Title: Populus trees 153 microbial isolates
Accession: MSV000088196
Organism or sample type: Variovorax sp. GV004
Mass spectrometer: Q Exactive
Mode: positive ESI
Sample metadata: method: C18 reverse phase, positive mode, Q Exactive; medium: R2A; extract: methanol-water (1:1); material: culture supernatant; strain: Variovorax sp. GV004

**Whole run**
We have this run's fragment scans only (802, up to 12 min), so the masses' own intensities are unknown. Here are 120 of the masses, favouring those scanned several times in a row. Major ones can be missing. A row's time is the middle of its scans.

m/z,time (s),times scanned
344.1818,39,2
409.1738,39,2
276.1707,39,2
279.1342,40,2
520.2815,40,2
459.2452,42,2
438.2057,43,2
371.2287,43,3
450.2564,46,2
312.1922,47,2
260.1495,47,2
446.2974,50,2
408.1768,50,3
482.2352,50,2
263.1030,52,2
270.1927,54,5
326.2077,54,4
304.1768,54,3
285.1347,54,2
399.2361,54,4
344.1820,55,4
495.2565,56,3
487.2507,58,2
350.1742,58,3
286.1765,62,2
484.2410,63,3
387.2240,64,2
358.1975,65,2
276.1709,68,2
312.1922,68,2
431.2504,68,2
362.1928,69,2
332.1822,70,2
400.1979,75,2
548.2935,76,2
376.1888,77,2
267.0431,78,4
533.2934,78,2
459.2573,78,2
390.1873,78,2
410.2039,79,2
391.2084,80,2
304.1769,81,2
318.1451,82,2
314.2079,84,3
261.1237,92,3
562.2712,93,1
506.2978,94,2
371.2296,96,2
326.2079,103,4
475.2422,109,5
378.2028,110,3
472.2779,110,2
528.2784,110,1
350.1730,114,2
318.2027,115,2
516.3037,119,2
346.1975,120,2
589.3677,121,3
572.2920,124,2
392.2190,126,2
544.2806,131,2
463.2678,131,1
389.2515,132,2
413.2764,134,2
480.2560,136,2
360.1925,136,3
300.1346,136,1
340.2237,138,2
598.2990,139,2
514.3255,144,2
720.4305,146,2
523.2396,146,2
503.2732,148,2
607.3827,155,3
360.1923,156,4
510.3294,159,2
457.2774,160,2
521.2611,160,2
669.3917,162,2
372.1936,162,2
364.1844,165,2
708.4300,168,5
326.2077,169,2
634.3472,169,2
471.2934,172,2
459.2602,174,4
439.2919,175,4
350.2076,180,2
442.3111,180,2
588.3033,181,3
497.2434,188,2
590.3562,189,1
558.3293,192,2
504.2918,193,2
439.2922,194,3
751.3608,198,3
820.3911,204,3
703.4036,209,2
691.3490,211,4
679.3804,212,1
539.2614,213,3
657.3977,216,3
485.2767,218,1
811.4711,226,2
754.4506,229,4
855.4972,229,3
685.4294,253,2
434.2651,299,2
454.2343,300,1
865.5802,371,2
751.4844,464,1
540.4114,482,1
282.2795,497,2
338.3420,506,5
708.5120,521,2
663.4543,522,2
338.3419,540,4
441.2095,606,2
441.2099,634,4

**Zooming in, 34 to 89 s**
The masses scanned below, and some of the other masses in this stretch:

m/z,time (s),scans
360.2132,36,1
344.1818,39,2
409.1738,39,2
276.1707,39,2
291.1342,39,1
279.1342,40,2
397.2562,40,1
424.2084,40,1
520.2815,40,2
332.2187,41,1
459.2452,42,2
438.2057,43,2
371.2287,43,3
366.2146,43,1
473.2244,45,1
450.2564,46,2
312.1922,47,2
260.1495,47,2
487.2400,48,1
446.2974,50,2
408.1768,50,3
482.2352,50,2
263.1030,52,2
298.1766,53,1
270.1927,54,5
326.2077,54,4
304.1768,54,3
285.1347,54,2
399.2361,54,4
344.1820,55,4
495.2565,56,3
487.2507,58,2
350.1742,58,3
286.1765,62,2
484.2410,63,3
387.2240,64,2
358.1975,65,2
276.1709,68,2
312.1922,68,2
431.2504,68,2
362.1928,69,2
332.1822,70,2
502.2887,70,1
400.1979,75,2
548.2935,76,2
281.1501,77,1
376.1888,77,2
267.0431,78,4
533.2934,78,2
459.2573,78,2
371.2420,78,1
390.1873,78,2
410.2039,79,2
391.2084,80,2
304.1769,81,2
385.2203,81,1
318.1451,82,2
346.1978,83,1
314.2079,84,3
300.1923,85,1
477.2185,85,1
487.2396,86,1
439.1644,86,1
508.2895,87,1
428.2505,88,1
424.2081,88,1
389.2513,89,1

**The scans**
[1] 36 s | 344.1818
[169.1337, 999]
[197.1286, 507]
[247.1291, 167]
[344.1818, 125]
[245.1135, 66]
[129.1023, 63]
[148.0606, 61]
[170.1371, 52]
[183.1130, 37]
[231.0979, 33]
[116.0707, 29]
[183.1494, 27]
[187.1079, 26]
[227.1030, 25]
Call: [M+H]+ of C15H25N3O6; a weak lead is Pro-Val-Glu, CC(C)C(NC(=O)C1CCCN1)C(=O)NC(CCC(=O)O)C(=O)O or something close to it. (p = 0.51).
Peaks: 148.0606 = C5H10NO4+ (C10H16N2O2 lost); 169.1337 = C9H17N2O+ (C6H9NO5 lost); 197.1286 = C10H17N2O2+ (C5H9NO4 lost); 245.1135 = C10H17N2O5+ (C5H9NO lost); 247.1291 = C10H19N2O5+ (C5H7NO lost); 344.1818 = C15H26N3O6+ (precursor)

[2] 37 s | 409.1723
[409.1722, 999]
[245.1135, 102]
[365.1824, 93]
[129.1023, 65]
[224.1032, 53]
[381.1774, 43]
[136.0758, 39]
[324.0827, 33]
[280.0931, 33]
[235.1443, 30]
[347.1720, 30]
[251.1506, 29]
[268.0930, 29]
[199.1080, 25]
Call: Best ion formula, uncertain: C18H25N4O7+. (p = 0.72).
Peaks: 136.0758 = C8H10NO+; 199.1080 = C9H15N2O3+; 224.1032 = C10H14N3O3+ (C8H11NO4 lost); 235.1443 = C13H19N2O2+ (C5H6N2O5 lost); 245.1135 = C10H17N2O5+ (C8H8N2O2 lost); 251.1506 = C12H19N4O2+ (C6H6O5 lost); 268.0930 = C11H14N3O5+ (C7H11NO2 lost); 280.0931 = C12H14N3O5+ (C6H11NO2 lost); 324.0827 = C13H14N3O7+ (C5H11N lost); 347.1720 = C17H23N4O4+ (CH2O3 lost); 365.1824 = C17H25N4O5+ (CO2 lost); 381.1774 = C17H25N4O6+ (CO lost); 409.1722 = C18H25N4O7+ (precursor)

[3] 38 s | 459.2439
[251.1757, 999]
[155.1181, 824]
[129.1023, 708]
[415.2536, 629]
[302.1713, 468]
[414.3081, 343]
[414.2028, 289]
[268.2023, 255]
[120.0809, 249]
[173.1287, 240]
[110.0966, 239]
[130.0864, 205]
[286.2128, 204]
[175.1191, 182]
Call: Likely formula C20H34N4O8 ([M+H]+, ion C20H35N4O8+). This scan alone may not settle the call. (p = 0.71).
Peaks: 110.0966 = C7H12N+; 130.0864 = C6H12NO2+; 155.1181 = C8H15N2O+; 173.1287 = C8H17N2O2+; 175.1191 = C6H15N4O2+; 251.1757 = C14H23N2O2+; 268.2023 = C14H26N3O2+ (C6H9NO6 lost); 286.2128 = C14H28N3O3+ (C6H7NO5 lost); 302.1713 = C13H24N3O5+ (C7H11NO3 lost)

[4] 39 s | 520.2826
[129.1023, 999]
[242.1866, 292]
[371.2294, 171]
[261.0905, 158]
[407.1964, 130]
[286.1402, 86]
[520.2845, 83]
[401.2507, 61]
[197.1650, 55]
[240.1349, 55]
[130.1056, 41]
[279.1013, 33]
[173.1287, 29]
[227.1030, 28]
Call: Likely formula C22H41N5O7S ([M+H]+, ion C22H42N5O7S+). (p = 0.89).
Peaks: 197.1650 = C11H21N2O+; 240.1349 = C11H18N3O3+; 242.1866 = C12H24N3O2+; 286.1402 = C12H20N3O5+; 371.2294 = C17H31N4O5+ (C5H11NO2S lost); 407.1964 = C16H31N4O6S+ (C6H11NO lost); 520.2845 = C22H42N5O7S+ (precursor)

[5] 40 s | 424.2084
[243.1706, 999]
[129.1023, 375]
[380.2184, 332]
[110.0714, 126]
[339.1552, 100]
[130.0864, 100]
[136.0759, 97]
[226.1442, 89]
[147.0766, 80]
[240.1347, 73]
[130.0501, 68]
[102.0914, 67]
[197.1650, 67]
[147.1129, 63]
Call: Best ion formula, uncertain: C20H30N3O7+. (p = 0.54).
Peaks: 102.0914 = C5H12NO+; 110.0714 = C5H8N3+; 130.0501 = C5H8NO3+; 130.0864 = C6H12NO2+; 136.0759 = C8H10NO+; 147.0766 = C5H11N2O3+; 147.1129 = C6H15N2O2+; 197.1650 = C11H21N2O+; 226.1442 = C12H20NO3+ (C8H10N2O4 lost); 240.1347 = C11H18N3O3+ (C9H12O4 lost); 243.1706 = C12H23N2O3+ (C8H7NO4 lost); 339.1552 = C16H23N2O6+ (C4H7NO lost); 380.2184 = C19H30N3O5+ (CO2 lost)

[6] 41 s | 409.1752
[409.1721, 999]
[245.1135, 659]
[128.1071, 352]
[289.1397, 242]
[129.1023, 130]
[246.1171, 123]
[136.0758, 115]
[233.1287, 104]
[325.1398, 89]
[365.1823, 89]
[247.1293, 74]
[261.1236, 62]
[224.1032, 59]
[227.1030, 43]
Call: Low-mass fragments fit 136.0758 C8H10NO+, 128.1071 C7H14NO+. No formula scored well. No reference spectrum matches.

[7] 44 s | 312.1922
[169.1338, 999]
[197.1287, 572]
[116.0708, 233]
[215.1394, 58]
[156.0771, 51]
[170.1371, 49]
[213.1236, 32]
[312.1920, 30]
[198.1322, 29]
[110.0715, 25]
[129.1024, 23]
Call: [M+H]+ of C15H25N3O4; a weak lead is Pro-Val-Pro, CC(C)C(NC(=O)C1CCCN1)C(=O)N1CCCC1C(=O)O or something close to it. (p = 0.52).
Peaks: 116.0708 = C5H10NO2+ (C10H16N2O2 lost); 156.0771 = C6H10N3O2+ (C9H16O2 lost); 169.1338 = C9H17N2O+ (C6H9NO3 lost); 197.1287 = C10H17N2O2+ (C5H9NO2 lost); 215.1394 = C10H19N2O3+ (C5H7NO lost); 312.1920 = C15H26N3O4+ (precursor)
Ranked candidates for C15H25N3O4 [M+H]+: Pro-Val-Pro, CC(C)C(NC(=O)C1CCCN1)C(=O)N1CCCC1C(=O)O, p=0.42; Val-pro-pro, CC(C)C(N)C(=O)N1CCCC1C(=O)N1CCCC1C(=O)O, p=0.11; something else, p=0.47

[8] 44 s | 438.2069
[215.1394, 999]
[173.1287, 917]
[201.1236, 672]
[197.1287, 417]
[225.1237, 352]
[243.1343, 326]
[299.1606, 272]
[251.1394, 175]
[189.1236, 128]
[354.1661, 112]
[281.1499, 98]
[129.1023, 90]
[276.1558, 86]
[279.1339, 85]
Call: Likely formula C17H31N3O10 ([M+H]+, ion C17H32N3O10+). This scan alone may not settle the call. (p = 0.72).
Peaks: 173.1287 = C8H17N2O2+; 189.1236 = C8H17N2O3+; 197.1287 = C10H17N2O2+; 201.1236 = C9H17N2O3+; 215.1394 = C10H19N2O3+; 225.1237 = C11H17N2O3+; 243.1343 = C11H19N2O4+ (C6H13NO6 lost); 276.1558 = C11H22N3O5+ (C6H10O5 lost); 279.1339 = C14H19N2O4+; 281.1499 = C14H21N2O4+; 299.1606 = C14H23N2O5+ (C3H9NO5 lost); 354.1661 = C16H24N3O6+

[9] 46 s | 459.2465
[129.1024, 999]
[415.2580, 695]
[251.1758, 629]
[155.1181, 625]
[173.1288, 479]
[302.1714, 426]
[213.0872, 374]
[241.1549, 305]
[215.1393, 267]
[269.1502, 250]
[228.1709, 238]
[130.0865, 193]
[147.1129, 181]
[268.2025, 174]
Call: Likely formula C20H34N4O8 ([M+H]+, ion C20H35N4O8+). (p = 0.81).
Peaks: 130.0865 = C6H12NO2+; 147.1129 = C6H15N2O2+; 155.1181 = C8H15N2O+; 173.1288 = C8H17N2O2+; 213.0872 = C9H13N2O4+; 215.1393 = C10H19N2O3+; 228.1709 = C11H22N3O2+; 241.1549 = C12H21N2O3+; 251.1758 = C14H23N2O2+; 268.2025 = C14H26N3O2+ (C6H9NO6 lost); 269.1502 = C13H21N2O4+ (C7H14N2O4 lost); 302.1714 = C13H24N3O5+ (C7H11NO3 lost)

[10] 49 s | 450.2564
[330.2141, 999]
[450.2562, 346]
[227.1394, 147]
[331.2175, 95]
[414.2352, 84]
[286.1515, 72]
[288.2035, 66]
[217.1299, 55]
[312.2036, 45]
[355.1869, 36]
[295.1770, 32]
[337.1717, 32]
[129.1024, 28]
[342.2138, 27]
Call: No formula scored well. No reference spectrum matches.

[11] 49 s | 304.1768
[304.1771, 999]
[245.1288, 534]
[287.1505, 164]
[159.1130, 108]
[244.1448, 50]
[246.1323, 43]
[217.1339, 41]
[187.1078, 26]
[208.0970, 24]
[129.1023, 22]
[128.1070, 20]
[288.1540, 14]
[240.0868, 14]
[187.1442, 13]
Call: [M+H]+ of C15H21N5O2; a weak lead is N=C(N)NCCCC1NC(=O)C(Cc2ccccc2)NC1=O or something close to it. (p = 0.60). Likely class: Carboxylic acids and derivatives.
Peaks: 159.1130 = C7H15N2O2+ (C8H7N3 lost); 217.1339 = C13H17N2O+ (C2H5N3O lost); 244.1448 = C14H18N3O+ (CH4N2O lost); 245.1288 = C14H17N2O2+ (CH5N3 lost); 287.1505 = C15H19N4O2+ (NH3 lost); 304.1771 = C15H22N5O2+ (precursor)

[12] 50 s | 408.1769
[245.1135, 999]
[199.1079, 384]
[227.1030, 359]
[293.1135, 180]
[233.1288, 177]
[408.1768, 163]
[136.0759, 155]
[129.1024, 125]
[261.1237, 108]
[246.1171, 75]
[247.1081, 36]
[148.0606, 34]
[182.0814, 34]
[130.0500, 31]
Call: [M+H]+ of C19H25N3O7; a weak lead is Pro-Glu-Tyr, O=C(O)CCC(NC(=O)C1CCCN1)C(=O)NC(Cc1ccc(O)cc1)C(=O)O or something close to it. (p = 0.52).
Peaks: 136.0759 = C8H10NO+; 199.1079 = C9H15N2O3+; 227.1030 = C10H15N2O4+ (C9H11NO3 lost); 233.1288 = C13H17N2O2+ (C6H9NO5 lost); 245.1135 = C10H17N2O5+ (C9H9NO2 lost); 261.1237 = C14H17N2O3+ (C5H9NO4 lost); 293.1135 = C14H17N2O5+ (C5H9NO2 lost); 408.1768 = C19H26N3O7+ (precursor)
Ranked candidates for C19H25N3O7 [M+H]+: Pro-Glu-Tyr, O=C(O)CCC(NC(=O)C1CCCN1)C(=O)NC(Cc1ccc(O)cc1)C(=O)O, p=0.30; something else, p=0.70

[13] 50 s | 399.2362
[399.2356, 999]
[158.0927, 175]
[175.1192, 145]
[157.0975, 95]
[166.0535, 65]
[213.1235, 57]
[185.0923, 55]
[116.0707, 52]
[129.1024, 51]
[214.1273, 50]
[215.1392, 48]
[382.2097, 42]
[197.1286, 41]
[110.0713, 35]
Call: Likely formula C17H30N6O5 ([M+H]+, ion C17H31N6O5+). This scan alone may not settle the call. (p = 0.89).
Peaks: 110.0713 = C5H8N3+; 116.0707 = C5H10NO2+; 157.0975 = C7H13N2O2+; 158.0927 = C6H12N3O2+; 166.0535 = C11H6N2+•; 175.1192 = C6H15N4O2+; 185.0923 = C8H13N2O3+; 197.1286 = C10H17N2O2+; 213.1235 = C10H17N2O3+ (C7H14N4O2 lost); 215.1392 = C10H19N2O3+ (C7H12N4O2 lost); 382.2097 = C17H28N5O5+ (NH3 lost); 399.2356 = C17H31N6O5+ (precursor)

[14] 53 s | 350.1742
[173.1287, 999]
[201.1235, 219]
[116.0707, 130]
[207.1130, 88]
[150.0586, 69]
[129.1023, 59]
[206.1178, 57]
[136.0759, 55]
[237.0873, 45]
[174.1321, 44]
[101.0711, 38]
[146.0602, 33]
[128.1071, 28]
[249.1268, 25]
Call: Likely formula C14H27N3O5S ([M+H]+, ion C14H28N3O5S+). (p = 0.87). Likely class: Carboxylic acids and derivatives.
Peaks: 116.0707 = C5H10NO2+; 136.0759 = C8H10NO+; 150.0586 = C5H12NO2S+; 173.1287 = C8H17N2O2+ (C6H11NO3S lost); 201.1235 = C9H17N2O3+ (C5H11NO2S lost); 206.1178 = C12H16NO2+; 207.1130 = C11H15N2O2+
Ranked candidates for C14H27N3O5S [M+H]+: Thr-Val-Met, CSCCC(NC(=O)C(NC(=O)C(N)C(C)O)C(C)C)C(=O)O, p=0.15; something else, p=0.85

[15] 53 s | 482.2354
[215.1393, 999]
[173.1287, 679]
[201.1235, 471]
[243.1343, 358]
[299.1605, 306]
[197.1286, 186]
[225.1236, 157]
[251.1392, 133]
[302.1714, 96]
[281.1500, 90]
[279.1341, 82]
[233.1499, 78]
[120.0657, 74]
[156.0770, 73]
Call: Best ion formula, uncertain: C19H36N3O11+. (p = 0.68).
Peaks: 156.0770 = C6H10N3O2+; 173.1287 = C8H17N2O2+; 197.1286 = C10H17N2O2+; 201.1235 = C9H17N2O3+; 215.1393 = C10H19N2O3+; 225.1236 = C11H17N2O3+; 233.1499 = C10H21N2O4+; 243.1343 = C11H19N2O4+; 251.1392 = C13H19N2O3+; 299.1605 = C14H23N2O5+ (C5H13NO6 lost); 302.1714 = C13H24N3O5+ (C6H12O6 lost)

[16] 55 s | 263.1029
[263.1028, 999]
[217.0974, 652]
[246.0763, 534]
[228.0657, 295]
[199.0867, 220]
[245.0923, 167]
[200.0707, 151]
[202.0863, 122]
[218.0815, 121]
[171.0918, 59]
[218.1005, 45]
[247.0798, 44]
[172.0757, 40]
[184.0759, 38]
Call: Likely formula C13H14N2O4 ([M+H]+, ion C13H15N2O4+). (p = 0.87).
Peaks: 171.0918 = C11H11N2+ (C2H4O4 lost); 172.0757 = C11H10NO+ (C2H5NO3 lost); 184.0759 = C12H10NO+ (CH5NO3 lost); 199.0867 = C12H11N2O+ (CH2O2 + H2O lost); 200.0707 = C12H10NO2+ (CH5NO2 lost); 202.0863 = C12H12NO2+ (CH3NO2 lost); 217.0974 = C12H13N2O2+ (CH2O2 lost); 218.0815 = C12H12NO3+ (CH3NO lost); 228.0657 = C13H10NO3+ (H2O + NH3 lost); 245.0923 = C13H13N2O3+ (H2O lost); 246.0763 = C13H12NO4+ (NH3 lost); 263.1028 = C13H15N2O4+ (precursor)

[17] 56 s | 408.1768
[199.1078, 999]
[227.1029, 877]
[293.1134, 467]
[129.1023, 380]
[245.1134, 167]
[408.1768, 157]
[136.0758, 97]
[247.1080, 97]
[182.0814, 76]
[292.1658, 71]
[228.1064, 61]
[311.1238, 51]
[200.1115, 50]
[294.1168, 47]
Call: [M+H]+ of C19H25N3O7; a weak lead is Pro-Glu-Tyr, O=C(O)CCC(NC(=O)C1CCCN1)C(=O)NC(Cc1ccc(O)cc1)C(=O)O or something close to it. (p = 0.52).
Peaks: 136.0758 = C8H10NO+; 182.0814 = C9H12NO3+; 199.1078 = C9H15N2O3+; 227.1029 = C10H15N2O4+ (C9H11NO3 lost); 245.1134 = C10H17N2O5+ (C9H9NO2 lost); 247.1080 = C13H15N2O3+ (C6H11NO4 lost); 292.1658 = C15H22N3O3+ (C4H4O4 lost); 293.1134 = C14H17N2O5+ (C5H9NO2 lost); 311.1238 = C14H19N2O6+ (C5H7NO lost); 408.1768 = C19H26N3O7+ (precursor)
Ranked candidates for C19H25N3O7 [M+H]+: Pro-Glu-Tyr, O=C(O)CCC(NC(=O)C1CCCN1)C(=O)NC(Cc1ccc(O)cc1)C(=O)O, p=0.27; something else, p=0.73

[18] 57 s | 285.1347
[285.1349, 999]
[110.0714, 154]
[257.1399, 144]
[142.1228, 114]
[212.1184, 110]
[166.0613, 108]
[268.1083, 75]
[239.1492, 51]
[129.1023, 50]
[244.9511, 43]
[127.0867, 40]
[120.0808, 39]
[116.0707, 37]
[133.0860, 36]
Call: [M+H]+ of C15H16N4O2; a weak lead is CYCLO(-HIS-PHE), O=C1NC(Cc2cnc[nH]2)C(=O)NC1Cc1ccccc1 or something close to it. (p = 0.61). Likely class: Carboxylic acids and derivatives.
Peaks: 110.0714 = C5H8N3+ (C10H9NO2 lost); 116.0707 = C5H10NO2+ (C10H7N3 lost); 127.0867 = C6H11N2O+ (C9H6N2O lost); 166.0613 = C7H8N3O2+ (C8H9N lost); 212.1184 = C13H14N3+ (C2H3NO2 lost); 257.1399 = C14H17N4O+ (CO lost); 268.1083 = C15H14N3O2+ (NH3 lost); 285.1349 = C15H17N4O2+ (precursor)

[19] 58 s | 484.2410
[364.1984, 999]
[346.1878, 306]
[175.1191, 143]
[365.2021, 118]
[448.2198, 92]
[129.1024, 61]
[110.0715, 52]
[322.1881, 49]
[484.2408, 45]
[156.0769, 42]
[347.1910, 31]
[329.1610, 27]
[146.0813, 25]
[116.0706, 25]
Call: Best ion formula, uncertain: C21H34N5O8+. This scan alone may not settle the call. (p = 0.68).
Peaks: 110.0715 = C5H8N3+; 156.0769 = C6H10N3O2+; 175.1191 = C6H15N4O2+; 322.1881 = C15H24N5O3+ (C6H10O5 lost); 346.1878 = C17H24N5O3+ (C4H10O5 lost); 448.2198 = C21H30N5O6+ (2 H2O lost); 484.2408 = C21H34N5O8+ (precursor)

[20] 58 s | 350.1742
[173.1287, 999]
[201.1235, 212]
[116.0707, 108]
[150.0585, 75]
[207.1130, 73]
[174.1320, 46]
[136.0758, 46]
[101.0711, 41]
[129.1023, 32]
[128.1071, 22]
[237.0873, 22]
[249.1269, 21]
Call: Likely formula C14H27N3O5S ([M+H]+, ion C14H28N3O5S+). (p = 0.87). Likely class: Carboxylic acids and derivatives.
Peaks: 101.0711 = C4H9N2O+; 116.0707 = C5H10NO2+; 136.0758 = C8H10NO+; 150.0585 = C5H12NO2S+; 173.1287 = C8H17N2O2+ (C6H11NO3S lost); 201.1235 = C9H17N2O3+ (C5H11NO2S lost); 207.1130 = C11H15N2O2+
Ranked candidates for C14H27N3O5S [M+H]+: Thr-Val-Met, CSCCC(NC(=O)C(NC(=O)C(N)C(C)O)C(C)C)C(=O)O, p=0.15; something else, p=0.85

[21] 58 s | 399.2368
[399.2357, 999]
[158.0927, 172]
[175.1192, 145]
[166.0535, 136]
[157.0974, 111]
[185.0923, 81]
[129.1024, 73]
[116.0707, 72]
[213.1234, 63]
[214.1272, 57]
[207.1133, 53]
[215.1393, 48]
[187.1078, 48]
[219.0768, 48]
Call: Likely formula C17H30N6O5 ([M+H]+, ion C17H31N6O5+). This scan alone may not settle the call. (p = 0.82).
Peaks: 116.0707 = C5H10NO2+; 157.0974 = C7H13N2O2+; 158.0927 = C6H12N3O2+; 166.0535 = C11H6N2+•; 175.1192 = C6H15N4O2+; 185.0923 = C8H13N2O3+; 187.1078 = C8H15N2O3+; 207.1133 = C11H15N2O2+ (C6H16N4O3 lost); 213.1234 = C10H17N2O3+ (C7H14N4O2 lost); 215.1393 = C10H19N2O3+ (C7H12N4O2 lost); 219.0768 = C11H11N2O3+; 399.2357 = C17H31N6O5+ (precursor)

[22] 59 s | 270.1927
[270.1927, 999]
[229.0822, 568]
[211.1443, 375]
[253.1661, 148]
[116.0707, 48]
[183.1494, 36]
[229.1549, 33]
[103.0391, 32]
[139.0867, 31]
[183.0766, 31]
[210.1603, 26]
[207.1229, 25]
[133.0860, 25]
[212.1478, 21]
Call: The ion is C12H24N5O2+. This scan alone may not settle the call.

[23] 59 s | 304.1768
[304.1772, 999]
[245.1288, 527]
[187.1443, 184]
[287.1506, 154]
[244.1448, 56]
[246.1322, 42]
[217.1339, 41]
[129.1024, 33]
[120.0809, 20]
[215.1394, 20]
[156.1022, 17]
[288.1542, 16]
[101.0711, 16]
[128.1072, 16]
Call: [M+H]+ of C15H21N5O2; a weak lead is N=C(N)NCCCC1NC(=O)C(Cc2ccccc2)NC1=O or something close to it. (p = 0.60).
Peaks: 187.1443 = C9H19N2O2+ (C6H3N3 lost); 217.1339 = C13H17N2O+ (C2H5N3O lost); 244.1448 = C14H18N3O+ (CH4N2O lost); 245.1288 = C14H17N2O2+ (CH5N3 lost); 287.1506 = C15H19N4O2+ (NH3 lost); 304.1772 = C15H22N5O2+ (precursor)

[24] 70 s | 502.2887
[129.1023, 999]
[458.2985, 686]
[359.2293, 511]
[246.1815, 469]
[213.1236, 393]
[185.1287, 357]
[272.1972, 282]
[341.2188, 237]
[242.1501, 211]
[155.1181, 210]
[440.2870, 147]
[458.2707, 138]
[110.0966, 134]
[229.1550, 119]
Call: Neutral losses: CO2 to 458.2985. Low-mass fragments fit 155.1181 C8H15N2O+, 110.0966 C7H12N+. No formula scored well. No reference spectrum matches.

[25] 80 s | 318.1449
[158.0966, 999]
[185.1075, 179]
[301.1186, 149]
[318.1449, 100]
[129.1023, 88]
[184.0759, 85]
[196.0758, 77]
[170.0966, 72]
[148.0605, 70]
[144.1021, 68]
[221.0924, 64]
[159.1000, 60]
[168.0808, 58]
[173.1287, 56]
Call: Likely formula C16H19N3O4 ([M+H]+, ion C16H20N3O4+). (p = 0.98). Likely class: Harmala alkaloids.
Peaks: 144.1021 = C7H14NO2+ (C9H6N2O2 lost); 148.0605 = C5H10NO4+ (C11H10N2 lost); 158.0966 = C11H12N+ (C5H8N2O4 lost); 168.0808 = C12H10N+ (C4H10N2O4 lost); 170.0966 = C12H12N+ (C4H8N2O4 lost); 184.0759 = C12H10NO+ (C4H10N2O3 lost); 185.1075 = C12H13N2+ (C4H7NO4 lost); 196.0758 = C13H10NO+ (C3H10N2O3 lost); 221.0924 = C11H13N2O3+ (C5H7NO lost); 301.1186 = C16H17N2O4+ (NH3 lost); 318.1449 = C16H20N3O4+ (precursor)
Ranked candidates for C16H19N3O4 [M+H]+: CC1NC(C(=O)NC(CO)C(=O)O)Cc2c1[nH]c1ccccc21 (in silico), p=0.14; something else, p=0.86

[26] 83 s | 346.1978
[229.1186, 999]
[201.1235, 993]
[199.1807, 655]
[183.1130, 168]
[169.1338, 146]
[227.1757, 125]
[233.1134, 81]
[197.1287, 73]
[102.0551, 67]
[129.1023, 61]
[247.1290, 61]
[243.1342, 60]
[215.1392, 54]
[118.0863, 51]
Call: Likely formula C15H27N3O6 ([M+H]+, ion C15H28N3O6+). (p = 0.99).
Peaks: 102.0551 = C4H8NO2+; 118.0863 = C5H12NO2+; 169.1338 = C9H17N2O+ (C6H11NO5 lost); 183.1130 = C9H15N2O2+ (C6H13NO4 lost); 197.1287 = C10H17N2O2+ (C5H11NO4 lost); 199.1807 = C11H23N2O+ (C4H5NO5 lost); 201.1235 = C9H17N2O3+ (C6H11NO3 lost); 215.1392 = C10H19N2O3+ (C5H9NO3 lost); 227.1757 = C12H23N2O2+ (C3H5NO4 lost); 229.1186 = C10H17N2O4+ (C5H11NO2 lost); 233.1134 = C9H17N2O5+ (C6H11NO lost); 243.1342 = C11H19N2O4+ (C4H9NO2 lost); 247.1290 = C10H19N2O5+ (C5H9NO lost)
Ranked candidates for C15H27N3O6 [M+H]+: Glu-Val-Val, CC(C)C(NC(=O)C(NC(=O)C(N)CCC(=O)O)C(C)C)C(=O)O, p=0.10; Val-Glu-Val, CC(C)C(N)C(=O)NC(CCC(=O)O)C(=O)NC(C(=O)O)C(C)C, p=0.05; something else, p=0.85

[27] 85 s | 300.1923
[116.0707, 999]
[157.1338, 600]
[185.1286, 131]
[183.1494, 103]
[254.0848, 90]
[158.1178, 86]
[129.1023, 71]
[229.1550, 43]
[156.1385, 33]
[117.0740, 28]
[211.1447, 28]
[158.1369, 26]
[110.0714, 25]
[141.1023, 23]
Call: Likely formula C14H25N3O4 ([M+H]+, ion C14H26N3O4+). (p = 0.99).
Peaks: 116.0707 = C5H10NO2+ (C9H16N2O2 lost); 157.1338 = C8H17N2O+ (C6H9NO3 lost); 158.1178 = C8H16NO2+ (C6H10N2O2 lost); 183.1494 = C10H19N2O+ (C4H7NO3 lost); 185.1286 = C9H17N2O2+ (C5H9NO2 lost); 229.1550 = C11H21N2O3+ (C3H5NO lost)

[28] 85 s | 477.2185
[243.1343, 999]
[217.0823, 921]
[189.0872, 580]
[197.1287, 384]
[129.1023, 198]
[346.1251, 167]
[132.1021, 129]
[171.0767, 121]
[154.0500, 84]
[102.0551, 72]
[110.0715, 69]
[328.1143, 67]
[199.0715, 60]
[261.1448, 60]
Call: Likely formula C19H32N4O10 ([M+H]+, ion C19H33N4O10+). (p = 0.96).
Peaks: 102.0551 = C4H8NO2+; 110.0715 = C5H8N3+; 132.1021 = C6H14NO2+; 154.0500 = C7H8NO3+; 171.0767 = C7H11N2O3+; 189.0872 = C7H13N2O4+; 197.1287 = C10H17N2O2+; 199.0715 = C8H11N2O4+; 217.0823 = C8H13N2O5+; 243.1343 = C11H19N2O4+; 261.1448 = C11H21N2O5+; 328.1143 = C13H18N3O7+ (C6H15NO3 lost); 346.1251 = C13H20N3O8+ (C6H13NO2 lost)

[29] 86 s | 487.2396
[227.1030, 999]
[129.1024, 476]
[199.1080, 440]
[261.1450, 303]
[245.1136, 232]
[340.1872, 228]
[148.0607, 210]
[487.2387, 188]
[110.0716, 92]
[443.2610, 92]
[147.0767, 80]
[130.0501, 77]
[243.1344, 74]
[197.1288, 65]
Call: Likely formula C21H34N4O9 ([M+H]+, ion C21H35N4O9+). (p = 0.97). Likely class: Polypeptides.
Peaks: 110.0716 = C5H8N3+; 130.0501 = C5H8NO3+; 147.0767 = C5H11N2O3+; 148.0607 = C5H10NO4+; 197.1288 = C10H17N2O2+; 199.1080 = C9H15N2O3+; 227.1030 = C10H15N2O4+; 243.1344 = C11H19N2O4+; 245.1136 = C10H17N2O5+; 261.1450 = C11H21N2O5+; 340.1872 = C16H26N3O5+ (C5H9NO4 lost); 487.2387 = C21H35N4O9+ (precursor)

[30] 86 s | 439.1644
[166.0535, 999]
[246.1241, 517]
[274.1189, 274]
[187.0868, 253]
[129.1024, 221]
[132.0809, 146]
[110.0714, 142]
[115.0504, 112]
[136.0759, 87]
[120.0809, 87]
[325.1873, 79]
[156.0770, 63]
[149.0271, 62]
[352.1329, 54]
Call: Likely formula C19H26N4O6S ([M+H]+, ion C19H27N4O6S+). (p = 0.91).
Peaks: 110.0714 = C5H8N3+; 115.0504 = C4H7N2O2+; 132.0809 = C9H10N+; 136.0759 = C8H10NO+; 149.0271 = C5H9O3S+; 156.0770 = C6H10N3O2+; 166.0535 = C5H12NO3S+; 187.0868 = C11H11N2O+; 246.1241 = C13H16N3O2+ (C6H11NO4S lost); 274.1189 = C14H16N3O3+ (C5H11NO3S lost); 325.1873 = C15H25N4O4+ (C4H2O2S lost); 352.1329 = C16H22N3O4S+ (C3H5NO2 lost)
Ranked candidates for C19H26N4O6S [M+H]+: CS(=O)CCC(NC(=O)C(Cc1c[nH]c2ccccc12)NC(=O)C(N)CO)C(=O)O (in silico), p=0.17; something else, p=0.83

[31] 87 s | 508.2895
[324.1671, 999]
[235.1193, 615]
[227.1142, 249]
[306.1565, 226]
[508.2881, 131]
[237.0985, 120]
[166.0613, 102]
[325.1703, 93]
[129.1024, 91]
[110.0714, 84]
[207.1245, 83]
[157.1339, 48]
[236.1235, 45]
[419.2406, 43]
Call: Likely formula C23H37N7O6 ([M+H]+, ion C23H38N7O6+). (p = 1.00). Likely class: Polypeptides.
Peaks: 110.0714 = C5H8N3+; 157.1339 = C8H17N2O+; 166.0613 = C7H8N3O2+; 207.1245 = C10H15N4O+; 227.1142 = C9H15N4O3+; 235.1193 = C11H15N4O2+; 237.0985 = C10H13N4O3+; 306.1565 = C14H20N5O3+; 324.1671 = C14H22N5O4+ (C9H16N2O2 lost); 419.2406 = C20H31N6O4+ (C3H7NO2 lost); 508.2881 = C23H38N7O6+ (precursor)
Ranked candidates for C23H37N7O6 [M+H]+: CC(C)CC(NC(=O)C(C)N)C(=O)N1CCCC1C(=O)NC(Cc1c[nH]cn1)C(=O)NC(C)C(=O)O, p=0.18; CCC(C)C(NC(=O)C(C)N)C(=O)N1CCCC1C(=O)NC(Cc1cnc[nH]1)C(=O)NC(C)C(=O)O (in silico), p=0.03; something else, p=0.79

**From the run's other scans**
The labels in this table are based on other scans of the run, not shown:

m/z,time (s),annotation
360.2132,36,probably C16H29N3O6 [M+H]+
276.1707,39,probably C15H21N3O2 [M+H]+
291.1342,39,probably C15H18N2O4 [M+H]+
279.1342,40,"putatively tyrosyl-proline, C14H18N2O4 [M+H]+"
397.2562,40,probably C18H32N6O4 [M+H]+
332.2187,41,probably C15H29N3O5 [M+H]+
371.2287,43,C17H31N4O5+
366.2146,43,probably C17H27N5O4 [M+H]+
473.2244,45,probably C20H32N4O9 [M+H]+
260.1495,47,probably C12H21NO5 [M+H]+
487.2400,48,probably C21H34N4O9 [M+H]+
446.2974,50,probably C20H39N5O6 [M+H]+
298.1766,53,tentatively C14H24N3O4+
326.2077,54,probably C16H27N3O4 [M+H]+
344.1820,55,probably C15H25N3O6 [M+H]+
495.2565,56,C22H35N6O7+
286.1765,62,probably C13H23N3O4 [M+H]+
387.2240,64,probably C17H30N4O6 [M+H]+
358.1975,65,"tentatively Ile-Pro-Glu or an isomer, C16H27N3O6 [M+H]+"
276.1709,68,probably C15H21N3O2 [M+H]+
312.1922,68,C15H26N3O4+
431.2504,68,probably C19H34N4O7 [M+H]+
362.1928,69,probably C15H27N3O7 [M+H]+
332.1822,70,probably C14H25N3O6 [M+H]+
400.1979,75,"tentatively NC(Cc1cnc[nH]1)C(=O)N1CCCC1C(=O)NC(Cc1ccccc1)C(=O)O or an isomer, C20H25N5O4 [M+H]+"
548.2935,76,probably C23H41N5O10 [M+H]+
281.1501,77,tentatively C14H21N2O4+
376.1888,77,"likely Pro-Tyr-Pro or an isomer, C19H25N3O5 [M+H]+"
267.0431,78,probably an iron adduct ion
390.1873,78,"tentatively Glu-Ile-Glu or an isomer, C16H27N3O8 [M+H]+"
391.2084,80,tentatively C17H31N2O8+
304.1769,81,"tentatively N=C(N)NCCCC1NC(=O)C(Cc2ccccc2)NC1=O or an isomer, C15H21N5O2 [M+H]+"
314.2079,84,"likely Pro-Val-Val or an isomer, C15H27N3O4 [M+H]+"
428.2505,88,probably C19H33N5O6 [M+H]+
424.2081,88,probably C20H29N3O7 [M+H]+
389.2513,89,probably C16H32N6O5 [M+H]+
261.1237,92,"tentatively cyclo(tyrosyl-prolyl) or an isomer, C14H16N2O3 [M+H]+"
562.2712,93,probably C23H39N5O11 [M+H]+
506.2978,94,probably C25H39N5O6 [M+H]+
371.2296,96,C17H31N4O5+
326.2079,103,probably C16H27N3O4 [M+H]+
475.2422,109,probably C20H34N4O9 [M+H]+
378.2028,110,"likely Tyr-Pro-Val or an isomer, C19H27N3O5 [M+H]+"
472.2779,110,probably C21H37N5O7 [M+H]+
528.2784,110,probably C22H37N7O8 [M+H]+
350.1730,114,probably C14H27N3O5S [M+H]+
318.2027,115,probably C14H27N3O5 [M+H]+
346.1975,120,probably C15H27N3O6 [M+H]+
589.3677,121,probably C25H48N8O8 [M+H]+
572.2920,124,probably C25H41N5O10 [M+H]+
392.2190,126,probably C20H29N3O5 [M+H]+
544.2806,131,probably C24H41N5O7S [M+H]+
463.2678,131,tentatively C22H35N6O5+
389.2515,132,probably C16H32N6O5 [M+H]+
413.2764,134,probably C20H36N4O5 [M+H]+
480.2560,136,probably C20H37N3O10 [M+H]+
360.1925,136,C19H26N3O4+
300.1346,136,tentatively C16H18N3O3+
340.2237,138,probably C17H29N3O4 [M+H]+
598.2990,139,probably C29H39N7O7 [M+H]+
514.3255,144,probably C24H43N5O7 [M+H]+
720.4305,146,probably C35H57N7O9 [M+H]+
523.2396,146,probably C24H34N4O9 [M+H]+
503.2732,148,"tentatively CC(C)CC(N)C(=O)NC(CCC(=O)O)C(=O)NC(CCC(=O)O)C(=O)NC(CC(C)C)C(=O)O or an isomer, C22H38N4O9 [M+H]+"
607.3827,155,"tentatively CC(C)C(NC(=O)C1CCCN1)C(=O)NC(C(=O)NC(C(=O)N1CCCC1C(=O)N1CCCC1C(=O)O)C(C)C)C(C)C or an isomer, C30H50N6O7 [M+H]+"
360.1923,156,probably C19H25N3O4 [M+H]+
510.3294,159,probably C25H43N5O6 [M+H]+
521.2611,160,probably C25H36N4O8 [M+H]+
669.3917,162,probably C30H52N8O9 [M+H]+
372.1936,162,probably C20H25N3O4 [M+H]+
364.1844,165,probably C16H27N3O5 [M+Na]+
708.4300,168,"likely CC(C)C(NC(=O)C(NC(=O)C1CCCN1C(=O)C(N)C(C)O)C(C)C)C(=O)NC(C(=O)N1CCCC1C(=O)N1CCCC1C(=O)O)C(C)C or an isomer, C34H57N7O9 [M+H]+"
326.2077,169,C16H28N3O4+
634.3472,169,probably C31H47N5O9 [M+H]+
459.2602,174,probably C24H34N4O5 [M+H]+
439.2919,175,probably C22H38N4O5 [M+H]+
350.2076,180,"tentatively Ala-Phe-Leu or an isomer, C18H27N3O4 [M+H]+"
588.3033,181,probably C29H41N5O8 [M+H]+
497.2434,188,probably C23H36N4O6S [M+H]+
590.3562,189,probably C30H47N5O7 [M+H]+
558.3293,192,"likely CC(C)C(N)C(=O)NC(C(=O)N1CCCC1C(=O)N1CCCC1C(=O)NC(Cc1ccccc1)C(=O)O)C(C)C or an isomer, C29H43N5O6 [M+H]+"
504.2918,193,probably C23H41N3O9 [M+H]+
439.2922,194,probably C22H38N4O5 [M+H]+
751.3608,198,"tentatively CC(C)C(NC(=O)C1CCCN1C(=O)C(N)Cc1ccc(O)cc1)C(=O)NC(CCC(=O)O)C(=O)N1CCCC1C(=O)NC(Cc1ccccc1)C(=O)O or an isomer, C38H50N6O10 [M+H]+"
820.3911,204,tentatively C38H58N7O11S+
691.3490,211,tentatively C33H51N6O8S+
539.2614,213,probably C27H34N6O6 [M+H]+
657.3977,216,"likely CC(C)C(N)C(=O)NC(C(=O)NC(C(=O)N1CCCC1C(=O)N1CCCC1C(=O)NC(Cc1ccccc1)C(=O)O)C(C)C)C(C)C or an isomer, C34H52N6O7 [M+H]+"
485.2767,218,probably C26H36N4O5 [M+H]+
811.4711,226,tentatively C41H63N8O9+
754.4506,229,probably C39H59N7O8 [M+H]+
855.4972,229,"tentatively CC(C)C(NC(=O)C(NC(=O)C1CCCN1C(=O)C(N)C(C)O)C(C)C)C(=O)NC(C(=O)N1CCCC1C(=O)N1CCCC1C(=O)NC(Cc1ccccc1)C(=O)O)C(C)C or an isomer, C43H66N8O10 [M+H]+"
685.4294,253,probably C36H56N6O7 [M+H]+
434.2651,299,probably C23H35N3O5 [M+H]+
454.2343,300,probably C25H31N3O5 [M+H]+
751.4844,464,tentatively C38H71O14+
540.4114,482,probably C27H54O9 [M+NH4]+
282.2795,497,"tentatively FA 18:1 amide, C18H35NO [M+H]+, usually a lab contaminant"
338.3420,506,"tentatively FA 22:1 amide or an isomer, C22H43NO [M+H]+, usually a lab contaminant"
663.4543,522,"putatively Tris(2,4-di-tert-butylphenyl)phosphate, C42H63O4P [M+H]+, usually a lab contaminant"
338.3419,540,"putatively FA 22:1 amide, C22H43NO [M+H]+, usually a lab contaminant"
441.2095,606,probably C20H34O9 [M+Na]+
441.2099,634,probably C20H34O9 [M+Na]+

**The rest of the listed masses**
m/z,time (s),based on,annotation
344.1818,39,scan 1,"tentatively Pro-Val-Glu or an isomer, C15H25N3O6 [M+H]+"
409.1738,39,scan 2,tentatively C18H25N4O7+
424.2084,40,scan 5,tentatively C20H30N3O7+
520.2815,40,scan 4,probably C22H41N5O7S [M+H]+
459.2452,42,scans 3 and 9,probably C20H34N4O8 [M+H]+
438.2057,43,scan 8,probably C17H31N3O10 [M+H]+
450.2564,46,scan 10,no label
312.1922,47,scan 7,"tentatively Pro-Val-Pro or an isomer, C15H25N3O4 [M+H]+"
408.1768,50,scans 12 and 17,"tentatively Pro-Glu-Tyr or an isomer, C19H25N3O7 [M+H]+"
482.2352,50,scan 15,tentatively C19H36N3O11+
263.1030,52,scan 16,probably C13H14N2O4 [M+H]+
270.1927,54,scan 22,probably C12H24N5O2+
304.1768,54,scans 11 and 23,"tentatively N=C(N)NCCCC1NC(=O)C(Cc2ccccc2)NC1=O or an isomer, C15H21N5O2 [M+H]+"
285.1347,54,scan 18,"tentatively CYCLO(-HIS-PHE) or an isomer, C15H16N4O2 [M+H]+"
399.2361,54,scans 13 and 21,probably C17H30N6O5 [M+H]+
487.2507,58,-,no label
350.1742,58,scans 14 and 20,probably C14H27N3O5S [M+H]+
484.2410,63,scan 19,tentatively C21H34N5O8+
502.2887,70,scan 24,no label
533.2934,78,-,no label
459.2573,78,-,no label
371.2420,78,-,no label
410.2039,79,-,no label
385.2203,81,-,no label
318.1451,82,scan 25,probably C16H19N3O4 [M+H]+
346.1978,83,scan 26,probably C15H27N3O6 [M+H]+
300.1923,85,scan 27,probably C14H25N3O4 [M+H]+
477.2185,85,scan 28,probably C19H32N4O10 [M+H]+
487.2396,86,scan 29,probably C21H34N4O9 [M+H]+
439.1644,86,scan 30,probably C19H26N4O6S [M+H]+
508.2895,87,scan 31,probably C23H37N7O6 [M+H]+
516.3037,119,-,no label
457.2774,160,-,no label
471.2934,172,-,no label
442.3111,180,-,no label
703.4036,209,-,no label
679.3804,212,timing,probably [M+Na]+ of the molecule that gives 657.3977 (C34H52N6O7)
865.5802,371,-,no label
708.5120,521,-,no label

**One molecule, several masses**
- At 216 s, 2 masses probably come from one molecule, likely CC(C)C(N)C(=O)NC(C(=O)NC(C(=O)N1CCCC1C(=O)N1CCCC1C(=O)NC(Cc1ccccc1)C(=O)O)C(C)C)C(C)C or an isomer (C34H52N6O7): 657.3977 [M+H]+ and 679.3804 [M+Na]+.